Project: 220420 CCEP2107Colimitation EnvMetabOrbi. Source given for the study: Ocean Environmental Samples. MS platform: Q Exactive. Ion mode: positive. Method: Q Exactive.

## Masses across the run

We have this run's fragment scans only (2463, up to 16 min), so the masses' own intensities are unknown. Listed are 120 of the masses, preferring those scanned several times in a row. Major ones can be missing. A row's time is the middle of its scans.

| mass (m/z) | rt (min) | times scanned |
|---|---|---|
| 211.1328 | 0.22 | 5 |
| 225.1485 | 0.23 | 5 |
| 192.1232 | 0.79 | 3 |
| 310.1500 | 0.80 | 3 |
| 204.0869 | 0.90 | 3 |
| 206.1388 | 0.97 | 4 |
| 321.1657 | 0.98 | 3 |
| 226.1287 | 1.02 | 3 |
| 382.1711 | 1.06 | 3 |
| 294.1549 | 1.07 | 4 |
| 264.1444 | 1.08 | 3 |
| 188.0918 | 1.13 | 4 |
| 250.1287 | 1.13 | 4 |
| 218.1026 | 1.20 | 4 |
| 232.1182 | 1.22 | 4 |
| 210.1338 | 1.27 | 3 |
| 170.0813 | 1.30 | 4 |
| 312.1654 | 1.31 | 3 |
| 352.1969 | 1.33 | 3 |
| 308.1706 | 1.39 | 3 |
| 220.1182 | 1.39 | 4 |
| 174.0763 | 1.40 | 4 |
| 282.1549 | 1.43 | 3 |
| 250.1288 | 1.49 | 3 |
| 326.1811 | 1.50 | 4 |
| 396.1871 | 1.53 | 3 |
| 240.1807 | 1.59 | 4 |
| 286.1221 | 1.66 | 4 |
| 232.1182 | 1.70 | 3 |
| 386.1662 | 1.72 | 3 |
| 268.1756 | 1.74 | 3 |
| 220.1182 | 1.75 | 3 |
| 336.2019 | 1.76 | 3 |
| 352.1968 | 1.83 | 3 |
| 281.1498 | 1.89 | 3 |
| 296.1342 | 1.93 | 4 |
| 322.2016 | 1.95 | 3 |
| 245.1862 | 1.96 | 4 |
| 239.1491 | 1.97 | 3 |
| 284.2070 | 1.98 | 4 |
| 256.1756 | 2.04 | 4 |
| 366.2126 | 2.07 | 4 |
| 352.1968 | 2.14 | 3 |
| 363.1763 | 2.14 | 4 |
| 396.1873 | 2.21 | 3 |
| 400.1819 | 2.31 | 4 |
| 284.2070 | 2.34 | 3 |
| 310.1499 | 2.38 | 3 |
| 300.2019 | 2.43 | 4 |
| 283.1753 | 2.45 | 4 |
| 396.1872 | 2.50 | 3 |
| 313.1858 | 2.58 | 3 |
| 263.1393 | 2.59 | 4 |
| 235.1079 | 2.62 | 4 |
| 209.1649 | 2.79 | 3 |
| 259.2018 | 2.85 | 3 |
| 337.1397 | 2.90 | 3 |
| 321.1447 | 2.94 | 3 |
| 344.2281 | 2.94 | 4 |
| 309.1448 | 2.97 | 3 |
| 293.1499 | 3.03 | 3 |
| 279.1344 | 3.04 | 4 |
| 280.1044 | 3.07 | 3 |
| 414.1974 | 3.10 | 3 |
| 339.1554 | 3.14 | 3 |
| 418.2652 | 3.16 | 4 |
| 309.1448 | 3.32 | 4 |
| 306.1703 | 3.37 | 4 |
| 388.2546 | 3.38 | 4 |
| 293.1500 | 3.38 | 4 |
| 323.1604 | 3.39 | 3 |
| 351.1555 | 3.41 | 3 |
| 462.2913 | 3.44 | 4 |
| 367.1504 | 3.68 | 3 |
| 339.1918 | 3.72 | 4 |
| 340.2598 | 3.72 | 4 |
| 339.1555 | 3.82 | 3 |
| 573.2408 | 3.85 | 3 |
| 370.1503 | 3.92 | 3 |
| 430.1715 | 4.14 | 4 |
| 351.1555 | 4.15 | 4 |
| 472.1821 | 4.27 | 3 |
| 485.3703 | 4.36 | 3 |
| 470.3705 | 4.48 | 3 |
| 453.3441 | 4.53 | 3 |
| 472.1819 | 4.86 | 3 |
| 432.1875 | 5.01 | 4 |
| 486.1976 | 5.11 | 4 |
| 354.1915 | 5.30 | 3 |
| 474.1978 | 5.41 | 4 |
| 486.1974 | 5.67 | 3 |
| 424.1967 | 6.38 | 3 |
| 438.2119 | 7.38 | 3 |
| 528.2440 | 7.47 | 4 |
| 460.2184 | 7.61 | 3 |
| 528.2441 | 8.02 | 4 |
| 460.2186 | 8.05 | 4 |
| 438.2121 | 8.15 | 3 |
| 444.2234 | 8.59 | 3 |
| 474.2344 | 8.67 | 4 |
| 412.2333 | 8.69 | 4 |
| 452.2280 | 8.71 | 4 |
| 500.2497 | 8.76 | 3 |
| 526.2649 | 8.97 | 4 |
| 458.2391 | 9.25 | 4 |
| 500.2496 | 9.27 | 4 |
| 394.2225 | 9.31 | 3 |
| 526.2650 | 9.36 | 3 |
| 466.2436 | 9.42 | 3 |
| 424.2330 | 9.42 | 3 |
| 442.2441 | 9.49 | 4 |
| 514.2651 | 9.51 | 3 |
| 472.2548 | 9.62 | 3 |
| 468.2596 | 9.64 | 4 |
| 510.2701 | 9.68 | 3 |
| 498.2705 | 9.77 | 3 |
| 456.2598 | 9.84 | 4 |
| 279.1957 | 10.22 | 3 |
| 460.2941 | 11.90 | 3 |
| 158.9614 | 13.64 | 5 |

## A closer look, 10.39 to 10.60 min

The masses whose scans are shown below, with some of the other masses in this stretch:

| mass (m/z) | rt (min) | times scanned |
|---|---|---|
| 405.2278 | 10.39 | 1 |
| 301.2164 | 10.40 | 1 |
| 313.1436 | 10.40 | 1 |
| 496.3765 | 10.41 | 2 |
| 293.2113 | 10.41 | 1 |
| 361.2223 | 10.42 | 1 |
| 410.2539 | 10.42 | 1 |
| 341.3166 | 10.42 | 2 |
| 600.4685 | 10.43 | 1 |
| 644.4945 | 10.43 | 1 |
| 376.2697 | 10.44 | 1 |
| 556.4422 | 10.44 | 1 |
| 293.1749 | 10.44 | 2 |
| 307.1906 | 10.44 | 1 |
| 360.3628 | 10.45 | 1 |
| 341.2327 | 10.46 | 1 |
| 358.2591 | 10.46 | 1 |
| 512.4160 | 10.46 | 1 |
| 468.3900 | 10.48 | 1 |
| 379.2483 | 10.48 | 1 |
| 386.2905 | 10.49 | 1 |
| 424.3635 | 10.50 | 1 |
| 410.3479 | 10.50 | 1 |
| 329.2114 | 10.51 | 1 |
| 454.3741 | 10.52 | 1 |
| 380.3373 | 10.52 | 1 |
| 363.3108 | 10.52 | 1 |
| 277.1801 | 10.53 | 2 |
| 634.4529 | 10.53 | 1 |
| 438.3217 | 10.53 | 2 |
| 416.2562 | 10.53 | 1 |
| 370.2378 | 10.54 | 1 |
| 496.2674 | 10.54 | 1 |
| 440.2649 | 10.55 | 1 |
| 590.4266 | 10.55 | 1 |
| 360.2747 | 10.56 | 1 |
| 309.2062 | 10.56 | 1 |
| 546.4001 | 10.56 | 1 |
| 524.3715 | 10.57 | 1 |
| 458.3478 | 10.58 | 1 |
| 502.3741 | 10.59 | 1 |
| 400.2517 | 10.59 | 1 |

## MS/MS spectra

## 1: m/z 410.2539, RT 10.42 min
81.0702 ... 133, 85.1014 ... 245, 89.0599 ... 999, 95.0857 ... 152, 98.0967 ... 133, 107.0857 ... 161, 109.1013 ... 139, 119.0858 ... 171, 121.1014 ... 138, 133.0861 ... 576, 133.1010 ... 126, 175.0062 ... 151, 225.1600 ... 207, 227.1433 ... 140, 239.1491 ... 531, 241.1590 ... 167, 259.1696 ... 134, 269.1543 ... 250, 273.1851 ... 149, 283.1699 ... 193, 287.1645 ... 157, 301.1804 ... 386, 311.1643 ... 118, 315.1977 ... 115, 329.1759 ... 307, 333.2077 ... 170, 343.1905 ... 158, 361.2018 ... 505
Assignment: Likely formula C22H32O6 ([M+NH4]+, ion C22H36NO6+). (p = 0.98).
Fragment ions: 81.0702 = C6H9+ | 85.1014 = C6H13+ | 95.0857 = C7H11+ | 107.0857 = C8H11+ | 109.1013 = C8H13+ | 119.0858 = C9H11+ | 121.1014 = C9H13+ | 133.1010 = C10H13+ | 239.1491 = C10H23O6+ (C12H13N lost) | 259.1696 = C17H23O2+ (C5H13NO4 lost) | 273.1851 = C18H25O2+ (C4H11NO4 lost) | 283.1699 = C19H23O2+ | 301.1804 = C19H25O3+ | 311.1643 = C20H23O3+ | 329.1759 = C20H25O4+ | 343.1905 = C21H27O4+ | 361.2018 = C21H29O5+

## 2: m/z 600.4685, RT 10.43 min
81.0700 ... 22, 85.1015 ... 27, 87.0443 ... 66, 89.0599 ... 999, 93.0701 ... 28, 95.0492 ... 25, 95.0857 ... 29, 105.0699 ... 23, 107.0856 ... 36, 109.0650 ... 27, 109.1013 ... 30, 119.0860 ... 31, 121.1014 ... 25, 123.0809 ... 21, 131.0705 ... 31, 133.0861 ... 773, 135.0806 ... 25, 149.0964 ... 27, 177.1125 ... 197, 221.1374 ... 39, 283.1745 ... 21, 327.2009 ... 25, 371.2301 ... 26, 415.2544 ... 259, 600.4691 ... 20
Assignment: Likely Polidocanol, CCCCCCCCCCCCOCCOCCOCCOCCOCCOCCOCCOCCOCCO or a close isomer (C30H62O10, [M+NH4]+). (p = 0.84). Class: Organooxygen compounds.
Fragment ions: 87.0443 = C4H7O2+ | 89.0599 = C4H9O2+ | 133.0861 = C6H13O3+ | 177.1125 = C8H17O4+ | 415.2544 = C18H39O10+ (C12H27N lost) | 600.4691 = C30H66NO10+ precursor

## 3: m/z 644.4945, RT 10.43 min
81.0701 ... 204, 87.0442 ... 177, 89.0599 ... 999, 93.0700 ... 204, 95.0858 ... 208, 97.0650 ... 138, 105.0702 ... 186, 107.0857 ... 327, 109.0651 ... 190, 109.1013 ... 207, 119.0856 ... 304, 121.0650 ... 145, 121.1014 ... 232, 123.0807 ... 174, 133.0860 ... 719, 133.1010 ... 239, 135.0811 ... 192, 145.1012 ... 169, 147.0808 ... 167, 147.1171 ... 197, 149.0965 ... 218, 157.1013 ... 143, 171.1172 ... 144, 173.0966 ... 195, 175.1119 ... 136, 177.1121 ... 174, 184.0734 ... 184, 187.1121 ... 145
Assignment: Likely formula C32H66O11 ([M+NH4]+, ion C32H70NO11+). (p = 0.74).
Fragment ions: 81.0701 = C6H9+ | 87.0442 = C4H7O2+ | 89.0599 = C4H9O2+ | 93.0700 = C7H9+ | 95.0858 = C7H11+ | 97.0650 = C6H9O+ | 105.0702 = C8H9+ | 107.0857 = C8H11+ | 109.0651 = C7H9O+ | 109.1013 = C8H13+ | 119.0856 = C9H11+ | 121.0650 = C8H9O+ | 121.1014 = C9H13+ | 123.0807 = C8H11O+ | 133.0860 = C6H13O3+ | 133.1010 = C10H13+ | 135.0811 = C9H11O+ | 145.1012 = C11H13+ | 147.0808 = C10H11O+ | 147.1171 = C11H15+ | 149.0965 = C10H13O+ | 157.1013 = C12H13+ | 171.1172 = C13H15+ | 173.0966 = C12H13O+ | 175.1119 = C12H15O+ | 177.1121 = C8H17O4+ | 187.1121 = C13H15O+
Ranked candidates for C32H66O11 [M+NH4]+: CCCCCCCCCCCCOCCOCCOCCOCCOCCOCCOCCOCCOCCOCCO, p=0.38 | not listed, p=0.62

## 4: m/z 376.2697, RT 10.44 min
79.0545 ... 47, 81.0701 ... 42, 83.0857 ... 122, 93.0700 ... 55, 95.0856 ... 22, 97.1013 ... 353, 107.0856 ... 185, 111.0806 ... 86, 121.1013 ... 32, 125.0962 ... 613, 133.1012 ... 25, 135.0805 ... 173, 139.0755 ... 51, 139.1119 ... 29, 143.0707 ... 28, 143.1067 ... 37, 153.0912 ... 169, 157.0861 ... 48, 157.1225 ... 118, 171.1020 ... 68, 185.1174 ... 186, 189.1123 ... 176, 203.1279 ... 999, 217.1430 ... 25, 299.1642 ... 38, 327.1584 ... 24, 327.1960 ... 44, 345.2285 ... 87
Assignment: Likely formula C19H34O6 ([M+NH4]+, ion C19H38NO6+). (p = 0.98). Class: Fatty Acyls.
Fragment ions: 79.0545 = C6H7+ | 81.0701 = C6H9+ | 83.0857 = C6H11+ | 93.0700 = C7H9+ | 97.1013 = C7H13+ | 107.0856 = C8H11+ | 111.0806 = C7H11O+ | 125.0962 = C8H13O+ | 135.0805 = C9H11O+ | 139.0755 = C8H11O2+ | 153.0912 = C9H13O2+ | 157.0861 = C8H13O3+ | 157.1225 = C9H17O2+ | 171.1020 = C9H15O3+ | 185.1174 = C10H17O3+ (C9H21NO3 lost) | 189.1123 = C9H17O4+ (C10H21NO2 lost) | 203.1279 = C10H19O4+ (C9H19NO2 lost) | 345.2285 = C18H33O6+ (CH5N lost)
Ranked candidates for C19H34O6 [M+NH4]+: COC(=O)CCCCCCCC(=O)OCCCCCCCCC(=O)O (in silico), p=0.12 | CCCCCCC(CC(=O)O)OC(=O)CCCCCCCCC(=O)O (in silico), p=0.03 | O=C(O)CCCCCCCCOC(=O)CCCCCCCCC(=O)O (in silico), p=0.03 | not listed, p=0.82

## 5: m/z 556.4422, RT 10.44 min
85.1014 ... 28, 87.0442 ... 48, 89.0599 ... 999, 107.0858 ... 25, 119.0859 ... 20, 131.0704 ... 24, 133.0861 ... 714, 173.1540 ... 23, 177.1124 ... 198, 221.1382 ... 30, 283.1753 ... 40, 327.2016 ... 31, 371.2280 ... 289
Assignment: Likely Octaethylene glycol monododecyl ether, CCCCCCCCCCCCOCCOCCOCCOCCOCCOCCOCCOCCO or a close isomer (C28H58O9, [M+NH4]+). (p = 0.73). Class: Organooxygen compounds.
Fragment ions: 87.0442 = C4H7O2+ | 89.0599 = C4H9O2+ | 133.0861 = C6H13O3+ | 177.1124 = C8H17O4+ | 371.2280 = C16H35O9+ (C12H27N lost)

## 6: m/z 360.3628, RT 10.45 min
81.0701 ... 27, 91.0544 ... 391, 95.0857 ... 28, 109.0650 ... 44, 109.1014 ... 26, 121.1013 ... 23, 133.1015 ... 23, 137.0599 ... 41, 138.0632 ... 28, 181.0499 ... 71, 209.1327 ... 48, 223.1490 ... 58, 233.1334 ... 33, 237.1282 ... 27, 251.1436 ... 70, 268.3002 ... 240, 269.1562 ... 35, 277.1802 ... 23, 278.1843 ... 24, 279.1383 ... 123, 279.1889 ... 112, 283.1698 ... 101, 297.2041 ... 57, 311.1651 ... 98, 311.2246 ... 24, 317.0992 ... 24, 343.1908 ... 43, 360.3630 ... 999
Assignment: The ion is C25H46N+.

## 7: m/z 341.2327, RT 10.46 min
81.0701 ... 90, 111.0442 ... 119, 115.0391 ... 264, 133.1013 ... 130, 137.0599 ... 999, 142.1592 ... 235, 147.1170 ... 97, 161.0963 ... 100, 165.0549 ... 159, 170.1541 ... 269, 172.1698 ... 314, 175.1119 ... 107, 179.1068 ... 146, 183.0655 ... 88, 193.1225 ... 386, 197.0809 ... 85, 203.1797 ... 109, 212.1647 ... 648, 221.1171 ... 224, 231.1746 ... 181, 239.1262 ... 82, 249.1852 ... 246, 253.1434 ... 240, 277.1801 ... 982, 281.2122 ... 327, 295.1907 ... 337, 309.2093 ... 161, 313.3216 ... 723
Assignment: Likely formula C19H32O5 ([M+H]+, ion C19H33O5+). (p = 0.90).
Fragment ions: 81.0701 = C6H9+ | 111.0442 = C6H7O2+ | 115.0391 = C5H7O3+ | 133.1013 = C10H13+ | 137.0599 = C8H9O2+ | 147.1170 = C11H15+ (C8H18O5 lost) | 161.0963 = C11H13O+ | 165.0549 = C9H9O3+ | 175.1119 = C12H15O+ | 179.1068 = C11H15O2+ (C8H18O3 lost) | 183.0655 = C9H11O4+ (C10H22O lost) | 193.1225 = C12H17O2+ (C7H16O3 lost) | 197.0809 = C10H13O4+ (C9H20O lost) | 203.1797 = C15H23+ (C4H10O5 lost) | 231.1746 = C16H23O+ | 249.1852 = C16H25O2+ (C3H8O3 lost) | 253.1434 = C14H21O4+ (C5H12O lost) | 277.1801 = C17H25O3+ | 281.2122 = C17H29O3+ (C2H4O2 lost) | 295.1907 = C17H27O4+ (C2H6O lost)

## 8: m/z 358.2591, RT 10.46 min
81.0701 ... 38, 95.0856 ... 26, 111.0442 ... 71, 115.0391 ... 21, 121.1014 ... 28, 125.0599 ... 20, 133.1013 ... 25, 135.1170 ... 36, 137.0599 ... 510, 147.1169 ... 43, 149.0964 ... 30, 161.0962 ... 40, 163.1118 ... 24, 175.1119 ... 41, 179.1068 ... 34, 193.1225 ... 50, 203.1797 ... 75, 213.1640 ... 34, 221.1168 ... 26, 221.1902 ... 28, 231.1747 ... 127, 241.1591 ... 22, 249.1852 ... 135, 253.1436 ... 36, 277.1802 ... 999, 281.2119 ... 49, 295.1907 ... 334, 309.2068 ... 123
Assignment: Appears at about the same time as scan 7, and together they fit one molecule, C19H32O5, as [M+H]+ there and [M+NH4]+ here. Tentatively COC(=O)CCCCCCCCCCC1(OC)OC(=O)C(C)=C1C or a related isomer (C19H32O5, [M+NH4]+). (p = 0.58).
Fragment ions: 111.0442 = C6H7O2+ | 137.0599 = C8H9O2+ | 147.1169 = C11H15+ | 161.0962 = C11H13O+ | 175.1119 = C12H15O+ | 193.1225 = C12H17O2+ | 231.1747 = C16H23O+ | 249.1852 = C16H25O2+ | 277.1802 = C17H25O3+ | 281.2119 = C17H29O3+ (C2H7NO2 lost) | 295.1907 = C17H27O4+ | 309.2068 = C18H29O4+

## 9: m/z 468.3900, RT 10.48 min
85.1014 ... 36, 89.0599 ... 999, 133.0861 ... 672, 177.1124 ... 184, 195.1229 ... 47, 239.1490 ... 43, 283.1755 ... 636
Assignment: Likely formula C24H50O7 ([M+NH4]+, ion C24H54NO7+). (p = 0.84). Class: Organooxygen compounds.
Fragment ions: 195.1229 = C8H19O5+ | 239.1490 = C10H23O6+ | 283.1755 = C12H27O7+ (C12H27N lost)
Ranked candidates for C24H50O7 [M+NH4]+: Hexaethylene glycol monododecyl ether, CCCCCCCCCCCCOCCOCCOCCOCCOCCOCCO, p=0.29 | CCCCCCCCCCC(C)OCCOCCOCCOCCOCCOCCO (in silico), p=0.05 | not listed, p=0.66

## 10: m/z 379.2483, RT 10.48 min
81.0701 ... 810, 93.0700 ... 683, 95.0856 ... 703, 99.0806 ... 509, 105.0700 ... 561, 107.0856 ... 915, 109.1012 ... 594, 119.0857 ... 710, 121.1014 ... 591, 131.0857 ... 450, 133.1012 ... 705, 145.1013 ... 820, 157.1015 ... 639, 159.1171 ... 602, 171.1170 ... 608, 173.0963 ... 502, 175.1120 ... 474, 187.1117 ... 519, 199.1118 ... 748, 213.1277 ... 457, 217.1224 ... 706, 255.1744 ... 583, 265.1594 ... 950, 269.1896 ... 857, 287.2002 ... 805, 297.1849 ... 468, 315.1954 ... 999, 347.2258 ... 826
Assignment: Likely formula C22H34O5 ([M+H]+, ion C22H35O5+). (p = 0.83).
Fragment ions: 81.0701 = C6H9+ | 93.0700 = C7H9+ | 95.0856 = C7H11+ | 99.0806 = C6H11O+ | 105.0700 = C8H9+ | 107.0856 = C8H11+ | 109.1012 = C8H13+ | 119.0857 = C9H11+ | 121.1014 = C9H13+ | 131.0857 = C10H11+ | 133.1012 = C10H13+ | 145.1013 = C11H13+ | 157.1015 = C12H13+ | 159.1171 = C12H15+ | 171.1170 = C13H15+ | 173.0963 = C12H13O+ | 175.1120 = C12H15O+ | 187.1117 = C13H15O+ (C9H20O4 lost) | 199.1118 = C14H15O+ | 217.1224 = C14H17O2+ (C8H18O3 lost) | 265.1594 = C19H21O+ | 269.1896 = C19H25O+ | 287.2002 = C19H27O2+ (C3H8O3 lost) | 297.1849 = C20H25O2+ | 315.1954 = C20H27O3+

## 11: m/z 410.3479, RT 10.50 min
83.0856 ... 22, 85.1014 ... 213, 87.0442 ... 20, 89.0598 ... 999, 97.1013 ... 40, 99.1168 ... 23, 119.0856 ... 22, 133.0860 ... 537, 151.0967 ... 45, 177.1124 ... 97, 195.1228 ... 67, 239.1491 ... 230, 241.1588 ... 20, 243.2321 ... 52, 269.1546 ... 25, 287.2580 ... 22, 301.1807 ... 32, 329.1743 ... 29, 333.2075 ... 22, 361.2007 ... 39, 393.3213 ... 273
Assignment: Tentatively 2-[2-[2-[2-(2-undecoxyethoxy)ethoxy]ethoxy]ethoxy]ethanol, CCCCCCCCCCCOCCOCCOCCOCCOCCO or a related isomer (C21H44O6, [M+NH4]+). (p = 0.65). Class: Organooxygen compounds.
Fragment ions: 85.1014 = C6H13+ | 97.1013 = C7H13+ | 151.0967 = C6H15O4+ | 195.1228 = C8H19O5+ | 239.1491 = C10H23O6+ (C11H25N lost) | 393.3213 = C21H45O6+ (NH3 lost)

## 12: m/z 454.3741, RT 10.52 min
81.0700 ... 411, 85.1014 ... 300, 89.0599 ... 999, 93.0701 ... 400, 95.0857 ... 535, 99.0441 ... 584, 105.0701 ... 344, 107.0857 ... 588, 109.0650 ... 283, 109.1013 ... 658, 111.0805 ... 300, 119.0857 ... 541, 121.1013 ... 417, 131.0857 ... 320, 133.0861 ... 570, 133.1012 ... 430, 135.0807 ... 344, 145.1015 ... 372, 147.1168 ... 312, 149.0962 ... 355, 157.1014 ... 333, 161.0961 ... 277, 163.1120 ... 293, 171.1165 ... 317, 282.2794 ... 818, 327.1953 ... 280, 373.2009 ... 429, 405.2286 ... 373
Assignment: Tentatively CCCCCCCCCCCOCCOCCOCCOCCOCCOCCO or a related isomer (C23H48O7, [M+NH4]+). (p = 0.61). Class: Organooxygen compounds. This scan alone may not settle the call.
Fragment ions: 81.0700 = C6H9+ | 85.1014 = C6H13+ | 89.0599 = C4H9O2+ | 93.0701 = C7H9+ | 95.0857 = C7H11+ | 99.0441 = C5H7O2+ | 105.0701 = C8H9+ | 107.0857 = C8H11+ | 109.0650 = C7H9O+ | 109.1013 = C8H13+ | 111.0805 = C7H11O+ | 119.0857 = C9H11+ | 121.1013 = C9H13+ | 131.0857 = C10H11+ | 133.0861 = C6H13O3+ | 133.1012 = C10H13+ | 135.0807 = C9H11O+ | 145.1015 = C11H13+ | 147.1168 = C11H15+ | 149.0962 = C10H13O+ | 157.1014 = C12H13+ | 161.0961 = C11H13O+ | 163.1120 = C11H15O+ | 171.1165 = C13H15+

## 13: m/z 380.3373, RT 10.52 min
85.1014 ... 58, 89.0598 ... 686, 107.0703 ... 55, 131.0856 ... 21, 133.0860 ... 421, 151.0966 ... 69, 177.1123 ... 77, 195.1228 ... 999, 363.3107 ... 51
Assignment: Tentatively 3,6,9,12-Tetraoxatetracosan-1-ol, CCCCCCCCCCCCOCCOCCOCCOCCO or a related isomer (C20H42O5, [M+NH4]+). (p = 0.68). Class: Organooxygen compounds.
Fragment ions: 85.1014 = C6H13+ | 107.0703 = C4H11O3+ | 151.0966 = C6H15O4+ | 195.1228 = C8H19O5+ (C12H27N lost) | 363.3107 = C20H43O5+ (NH3 lost)

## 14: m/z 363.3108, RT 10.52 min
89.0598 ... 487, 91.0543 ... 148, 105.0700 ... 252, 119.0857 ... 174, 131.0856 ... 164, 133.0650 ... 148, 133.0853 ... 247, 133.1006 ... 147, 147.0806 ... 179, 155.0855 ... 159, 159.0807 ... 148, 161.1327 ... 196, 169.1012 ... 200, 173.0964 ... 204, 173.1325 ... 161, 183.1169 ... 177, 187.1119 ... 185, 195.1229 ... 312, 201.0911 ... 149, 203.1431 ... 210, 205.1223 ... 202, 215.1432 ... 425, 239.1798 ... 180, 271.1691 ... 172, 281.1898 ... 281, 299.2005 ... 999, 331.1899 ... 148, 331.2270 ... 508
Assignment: Elutes with scan 13, and the two masses fit one molecule, C20H42O5, as [M+NH4]+ there and [M+H]+ here. So this ion is probably C20H43O5+.

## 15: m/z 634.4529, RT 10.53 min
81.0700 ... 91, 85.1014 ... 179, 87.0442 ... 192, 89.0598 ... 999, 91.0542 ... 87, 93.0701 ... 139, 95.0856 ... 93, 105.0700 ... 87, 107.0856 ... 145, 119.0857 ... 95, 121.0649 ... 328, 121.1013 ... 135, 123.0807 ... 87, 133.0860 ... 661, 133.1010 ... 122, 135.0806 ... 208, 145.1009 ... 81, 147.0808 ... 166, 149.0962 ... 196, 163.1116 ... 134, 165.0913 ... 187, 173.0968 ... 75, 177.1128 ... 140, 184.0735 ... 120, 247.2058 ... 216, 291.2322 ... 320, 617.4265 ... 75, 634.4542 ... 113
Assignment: Level 3: C33H60O10 | [M+NH4]+ | Nonoxynol-9 or isomer | CCCCCCCCCc1ccc(OCCOCCOCCOCCOCCOCCOCCOCCOCCO)cc1. (Benzenoids > Phenol ethers).
Fragment ions: 85.1014 = C6H13+ | 87.0442 = C4H7O2+ | 89.0598 = C4H9O2+ | 91.0542 = C7H7+ | 93.0701 = C7H9+ | 119.0857 = C9H11+ | 121.0649 = C8H9O+ | 133.0860 = C6H13O3+ | 135.0806 = C9H11O+ | 147.0808 = C10H11O+ | 149.0962 = C10H13O+ | 163.1116 = C11H15O+ | 165.0913 = C10H13O2+ | 177.1128 = C8H17O4+ | 247.2058 = C17H27O+ | 291.2322 = C19H31O2+ | 617.4265 = C33H61O10+ (NH3 lost) | 634.4542 = C33H64NO10+ precursor

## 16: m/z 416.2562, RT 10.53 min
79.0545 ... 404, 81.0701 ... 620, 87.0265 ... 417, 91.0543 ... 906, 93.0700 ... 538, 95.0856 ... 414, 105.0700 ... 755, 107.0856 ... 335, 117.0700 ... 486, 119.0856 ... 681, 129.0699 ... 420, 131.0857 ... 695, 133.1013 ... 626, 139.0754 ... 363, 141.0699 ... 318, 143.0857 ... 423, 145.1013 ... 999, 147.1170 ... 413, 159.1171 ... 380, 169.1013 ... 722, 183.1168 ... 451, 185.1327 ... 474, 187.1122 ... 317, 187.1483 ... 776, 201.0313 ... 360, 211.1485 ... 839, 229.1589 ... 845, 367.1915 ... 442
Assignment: By mass alone: 169.1013 C13H13+, 159.1171 C12H15+, 147.1170 C11H15+, 145.1013 C11H13+, 143.0857 C11H11+, 141.0699 C11H9+, 139.0754 C8H11O2+, 133.1013 C10H13+, 131.0857 C10H11+, 129.0699 C10H9+, 119.0856 C9H11+, 117.0700 C9H9+, 107.0856 C8H11+, 105.0700 C8H9+, 95.0856 C7H11+, 93.0700 C7H9+, 91.0543 C7H7+, 81.0701 C6H9+, 79.0545 C6H7+. Formula candidates: C21H39NO5P+ 0.23. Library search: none.

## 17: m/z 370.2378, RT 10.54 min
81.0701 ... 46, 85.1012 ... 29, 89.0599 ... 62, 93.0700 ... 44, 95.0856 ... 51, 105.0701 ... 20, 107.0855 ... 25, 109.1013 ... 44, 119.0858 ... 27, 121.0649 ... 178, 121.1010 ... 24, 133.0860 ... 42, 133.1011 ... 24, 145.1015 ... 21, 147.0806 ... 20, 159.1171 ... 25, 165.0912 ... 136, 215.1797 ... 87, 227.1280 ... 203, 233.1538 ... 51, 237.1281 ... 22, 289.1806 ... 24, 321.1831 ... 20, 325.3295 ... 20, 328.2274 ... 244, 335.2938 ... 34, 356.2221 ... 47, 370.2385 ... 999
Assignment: Ion formula probably C23H32NO3+. (p = 0.75).
Fragment ions: 81.0701 = C6H9+ | 85.1012 = C6H13+ | 93.0700 = C7H9+ | 95.0856 = C7H11+ | 105.0701 = C8H9+ | 107.0855 = C8H11+ | 109.1013 = C8H13+ | 119.0858 = C9H11+ | 121.0649 = C8H9O+ | 121.1010 = C9H13+ | 133.1011 = C10H13+ | 145.1015 = C11H13+ | 147.0806 = C10H11O+ | 159.1171 = C12H15+ | 165.0912 = C10H13O2+ | 215.1797 = C16H23+ (C7H9NO3 lost) | 233.1538 = C15H21O2+ (C8H11NO lost) | 237.1281 = C17H17O+ (C6H15NO2 lost) | 289.1806 = C18H25O3+ (C5H7N lost) | 328.2274 = C21H30NO2+ (C2H2O lost) | 356.2221 = C22H30NO3+ (CH2 lost) | 370.2385 = C23H32NO3+ precursor

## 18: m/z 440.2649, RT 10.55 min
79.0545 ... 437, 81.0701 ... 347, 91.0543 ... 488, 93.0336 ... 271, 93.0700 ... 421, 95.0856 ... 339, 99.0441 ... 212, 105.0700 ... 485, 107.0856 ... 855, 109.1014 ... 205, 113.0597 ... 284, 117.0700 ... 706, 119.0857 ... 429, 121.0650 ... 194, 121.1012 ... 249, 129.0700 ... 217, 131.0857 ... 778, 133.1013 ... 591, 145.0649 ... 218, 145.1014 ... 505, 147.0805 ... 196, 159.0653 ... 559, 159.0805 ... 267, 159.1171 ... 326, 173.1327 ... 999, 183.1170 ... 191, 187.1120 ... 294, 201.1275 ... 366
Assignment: Likely formula C23H34O7 ([M+NH4]+, ion C23H38NO7+). (p = 0.99).
Fragment ions: 79.0545 = C6H7+ | 81.0701 = C6H9+ | 91.0543 = C7H7+ | 93.0336 = C6H5O+ | 93.0700 = C7H9+ | 95.0856 = C7H11+ | 99.0441 = C5H7O2+ | 105.0700 = C8H9+ | 107.0856 = C8H11+ | 109.1014 = C8H13+ | 113.0597 = C6H9O2+ | 117.0700 = C9H9+ | 119.0857 = C9H11+ | 121.0650 = C8H9O+ | 121.1012 = C9H13+ | 129.0700 = C10H9+ | 131.0857 = C10H11+ | 133.1013 = C10H13+ | 145.0649 = C10H9O+ | 145.1014 = C11H13+ | 147.0805 = C10H11O+ | 159.0653 = C7H11O4+ | 159.0805 = C11H11O+ | 159.1171 = C12H15+ | 173.1327 = C13H17+ | 183.1170 = C14H15+ | 187.1120 = C13H15O+ | 201.1275 = C14H17O+

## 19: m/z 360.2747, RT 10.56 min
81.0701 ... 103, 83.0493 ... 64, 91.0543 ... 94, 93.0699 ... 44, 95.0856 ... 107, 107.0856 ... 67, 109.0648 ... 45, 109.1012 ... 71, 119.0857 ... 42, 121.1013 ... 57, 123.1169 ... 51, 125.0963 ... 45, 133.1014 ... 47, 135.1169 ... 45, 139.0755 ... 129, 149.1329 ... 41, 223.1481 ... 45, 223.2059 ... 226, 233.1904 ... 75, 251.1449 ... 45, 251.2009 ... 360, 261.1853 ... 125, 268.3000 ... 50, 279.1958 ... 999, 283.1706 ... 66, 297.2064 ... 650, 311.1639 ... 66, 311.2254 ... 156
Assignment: Likely formula C19H34O5 ([M+NH4]+, ion C19H38NO5+). (p = 0.95).
Fragment ions: 81.0701 = C6H9+ | 83.0493 = C5H7O+ | 91.0543 = C7H7+ | 93.0699 = C7H9+ | 95.0856 = C7H11+ | 107.0856 = C8H11+ | 109.0648 = C7H9O+ | 109.1012 = C8H13+ | 119.0857 = C9H11+ | 121.1013 = C9H13+ | 123.1169 = C9H15+ | 125.0963 = C8H13O+ | 133.1014 = C10H13+ | 135.1169 = C10H15+ | 139.0755 = C8H11O2+ | 149.1329 = C11H17+ | 223.2059 = C15H27O+ (C4H11NO4 lost) | 233.1904 = C16H25O+ | 251.2009 = C16H27O2+ | 261.1853 = C17H25O2+ | 279.1958 = C17H27O3+ | 297.2064 = C17H29O4+

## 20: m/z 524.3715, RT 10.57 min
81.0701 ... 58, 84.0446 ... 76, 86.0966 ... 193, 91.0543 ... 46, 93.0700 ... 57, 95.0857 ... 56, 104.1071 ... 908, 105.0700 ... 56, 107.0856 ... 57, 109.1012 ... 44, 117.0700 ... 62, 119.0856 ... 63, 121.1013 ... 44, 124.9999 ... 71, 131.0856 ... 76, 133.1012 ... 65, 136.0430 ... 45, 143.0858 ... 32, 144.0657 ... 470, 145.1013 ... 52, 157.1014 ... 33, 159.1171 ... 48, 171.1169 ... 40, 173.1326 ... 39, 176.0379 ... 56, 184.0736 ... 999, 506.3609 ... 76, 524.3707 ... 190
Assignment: lysophosphatidylcholine; LPC 18:0; C26H54NO7P; [M+H]+. Branching and the place of the chain on the backbone are not determined.
Fragment ions: 81.0701 = C6H9+ | 84.0446 = C4H6NO+ | 86.0966 = C5H12N+ | 91.0543 = C7H7+ | 93.0700 = C7H9+ | 95.0857 = C7H11+ | 104.1071 = C5H14NO+ | 105.0700 = C8H9+ | 107.0856 = C8H11+ | 109.1012 = C8H13+ | 117.0700 = C9H9+ | 119.0856 = C9H11+ | 121.1013 = C9H13+ | 124.9999 = C2H6O4P+ | 131.0856 = C10H11+ | 133.1012 = C10H13+ | 144.0657 = C6H10NO3+ | 145.1013 = C11H13+ | 159.1171 = C12H15+ | 171.1169 = C13H15+ | 184.0736 = C5H15NO4P+ | 506.3609 = C26H53NO6P+ (H2O lost) | 524.3707 = C26H55NO7P+ precursor

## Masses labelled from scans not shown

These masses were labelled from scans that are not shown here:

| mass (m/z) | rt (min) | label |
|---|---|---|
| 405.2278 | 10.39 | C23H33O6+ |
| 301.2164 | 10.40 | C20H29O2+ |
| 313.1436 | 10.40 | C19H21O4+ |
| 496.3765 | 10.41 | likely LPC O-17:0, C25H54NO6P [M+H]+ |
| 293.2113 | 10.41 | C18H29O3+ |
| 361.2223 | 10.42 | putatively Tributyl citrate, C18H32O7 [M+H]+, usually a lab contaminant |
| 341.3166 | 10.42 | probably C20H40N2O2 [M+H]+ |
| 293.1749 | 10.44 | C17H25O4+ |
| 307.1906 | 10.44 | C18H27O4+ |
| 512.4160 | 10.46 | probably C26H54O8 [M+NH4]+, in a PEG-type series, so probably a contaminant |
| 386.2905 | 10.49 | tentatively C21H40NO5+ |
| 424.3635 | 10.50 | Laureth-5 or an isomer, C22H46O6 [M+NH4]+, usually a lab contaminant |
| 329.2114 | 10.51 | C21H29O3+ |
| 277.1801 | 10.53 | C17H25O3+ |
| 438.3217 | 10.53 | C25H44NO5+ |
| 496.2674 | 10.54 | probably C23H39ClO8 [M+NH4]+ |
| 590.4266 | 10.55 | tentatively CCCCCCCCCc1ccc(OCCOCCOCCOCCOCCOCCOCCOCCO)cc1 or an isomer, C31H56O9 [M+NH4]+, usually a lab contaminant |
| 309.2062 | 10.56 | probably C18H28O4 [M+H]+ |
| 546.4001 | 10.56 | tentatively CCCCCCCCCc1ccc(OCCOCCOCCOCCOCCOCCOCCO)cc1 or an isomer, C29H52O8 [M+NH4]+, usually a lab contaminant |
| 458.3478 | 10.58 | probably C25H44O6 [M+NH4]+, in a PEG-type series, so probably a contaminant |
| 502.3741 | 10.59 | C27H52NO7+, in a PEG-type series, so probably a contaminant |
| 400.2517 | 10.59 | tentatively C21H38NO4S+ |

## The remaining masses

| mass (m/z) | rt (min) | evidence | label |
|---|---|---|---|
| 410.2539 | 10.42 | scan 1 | probably C22H32O6 [M+NH4]+ |
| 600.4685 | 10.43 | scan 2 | likely Polidocanol or an isomer, C30H62O10 [M+NH4]+, usually a lab contaminant |
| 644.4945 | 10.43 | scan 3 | probably C32H66O11 [M+NH4]+, in a PEG-type series, so probably a contaminant |
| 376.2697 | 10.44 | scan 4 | probably C19H34O6 [M+NH4]+ |
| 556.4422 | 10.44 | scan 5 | likely Octaethylene glycol monododecyl ether or an isomer, C28H58O9 [M+NH4]+, usually a lab contaminant |
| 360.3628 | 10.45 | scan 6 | probably C25H46N+ |
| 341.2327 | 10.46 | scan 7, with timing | probably [M+H]+ of the molecule that gives 358.2591 (tentatively COC(=O)CCCCCCCCCCC1(OC)OC(=O)C(C)=C1C or an isomer) |
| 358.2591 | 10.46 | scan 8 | tentatively COC(=O)CCCCCCCCCCC1(OC)OC(=O)C(C)=C1C or an isomer, C19H32O5 [M+NH4]+ |
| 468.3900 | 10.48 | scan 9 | probably C24H50O7 [M+NH4]+, in a PEG-type series, so probably a contaminant |
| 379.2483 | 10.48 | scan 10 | probably C22H34O5 [M+H]+ |
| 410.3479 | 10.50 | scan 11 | tentatively 2-[2-[2-[2-(2-undecoxyethoxy)ethoxy]ethoxy]ethoxy]ethanol or an isomer, C21H44O6 [M+NH4]+, usually a lab contaminant |
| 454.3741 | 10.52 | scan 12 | tentatively CCCCCCCCCCCOCCOCCOCCOCCOCCOCCO or an isomer, C23H48O7 [M+NH4]+, usually a lab contaminant |
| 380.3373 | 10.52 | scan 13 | tentatively 3,6,9,12-Tetraoxatetracosan-1-ol or an isomer, C20H42O5 [M+NH4]+, usually a lab contaminant |
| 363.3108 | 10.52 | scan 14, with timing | probably [M+H]+ of the molecule that gives 380.3373 (tentatively 3,6,9,12-Tetraoxatetracosan-1-ol or an isomer), usually a lab contaminant |
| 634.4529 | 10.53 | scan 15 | tentatively Nonoxynol-9 or an isomer, C33H60O10 [M+NH4]+, usually a lab contaminant |
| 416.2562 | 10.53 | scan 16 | unknown |
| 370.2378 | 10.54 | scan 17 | tentatively C23H32NO3+ |
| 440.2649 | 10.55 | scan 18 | probably C23H34O7 [M+NH4]+ |
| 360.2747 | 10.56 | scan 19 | probably C19H34O5 [M+NH4]+ |
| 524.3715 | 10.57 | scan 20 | LPC 18:0, C26H54NO7P [M+H]+ |

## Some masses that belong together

- At 10.46 min, 2 masses probably come from one molecule, tentatively COC(=O)CCCCCCCCCCC1(OC)OC(=O)C(C)=C1C or an isomer (C19H32O5): 358.2591 [M+NH4]+ and 341.2327 [M+H]+.
- At 10.52 min, 2 masses probably come from one molecule, tentatively 3,6,9,12-Tetraoxatetracosan-1-ol or an isomer (C20H42O5), usually a lab contaminant: 380.3373 [M+NH4]+ and 363.3108 [M+H]+.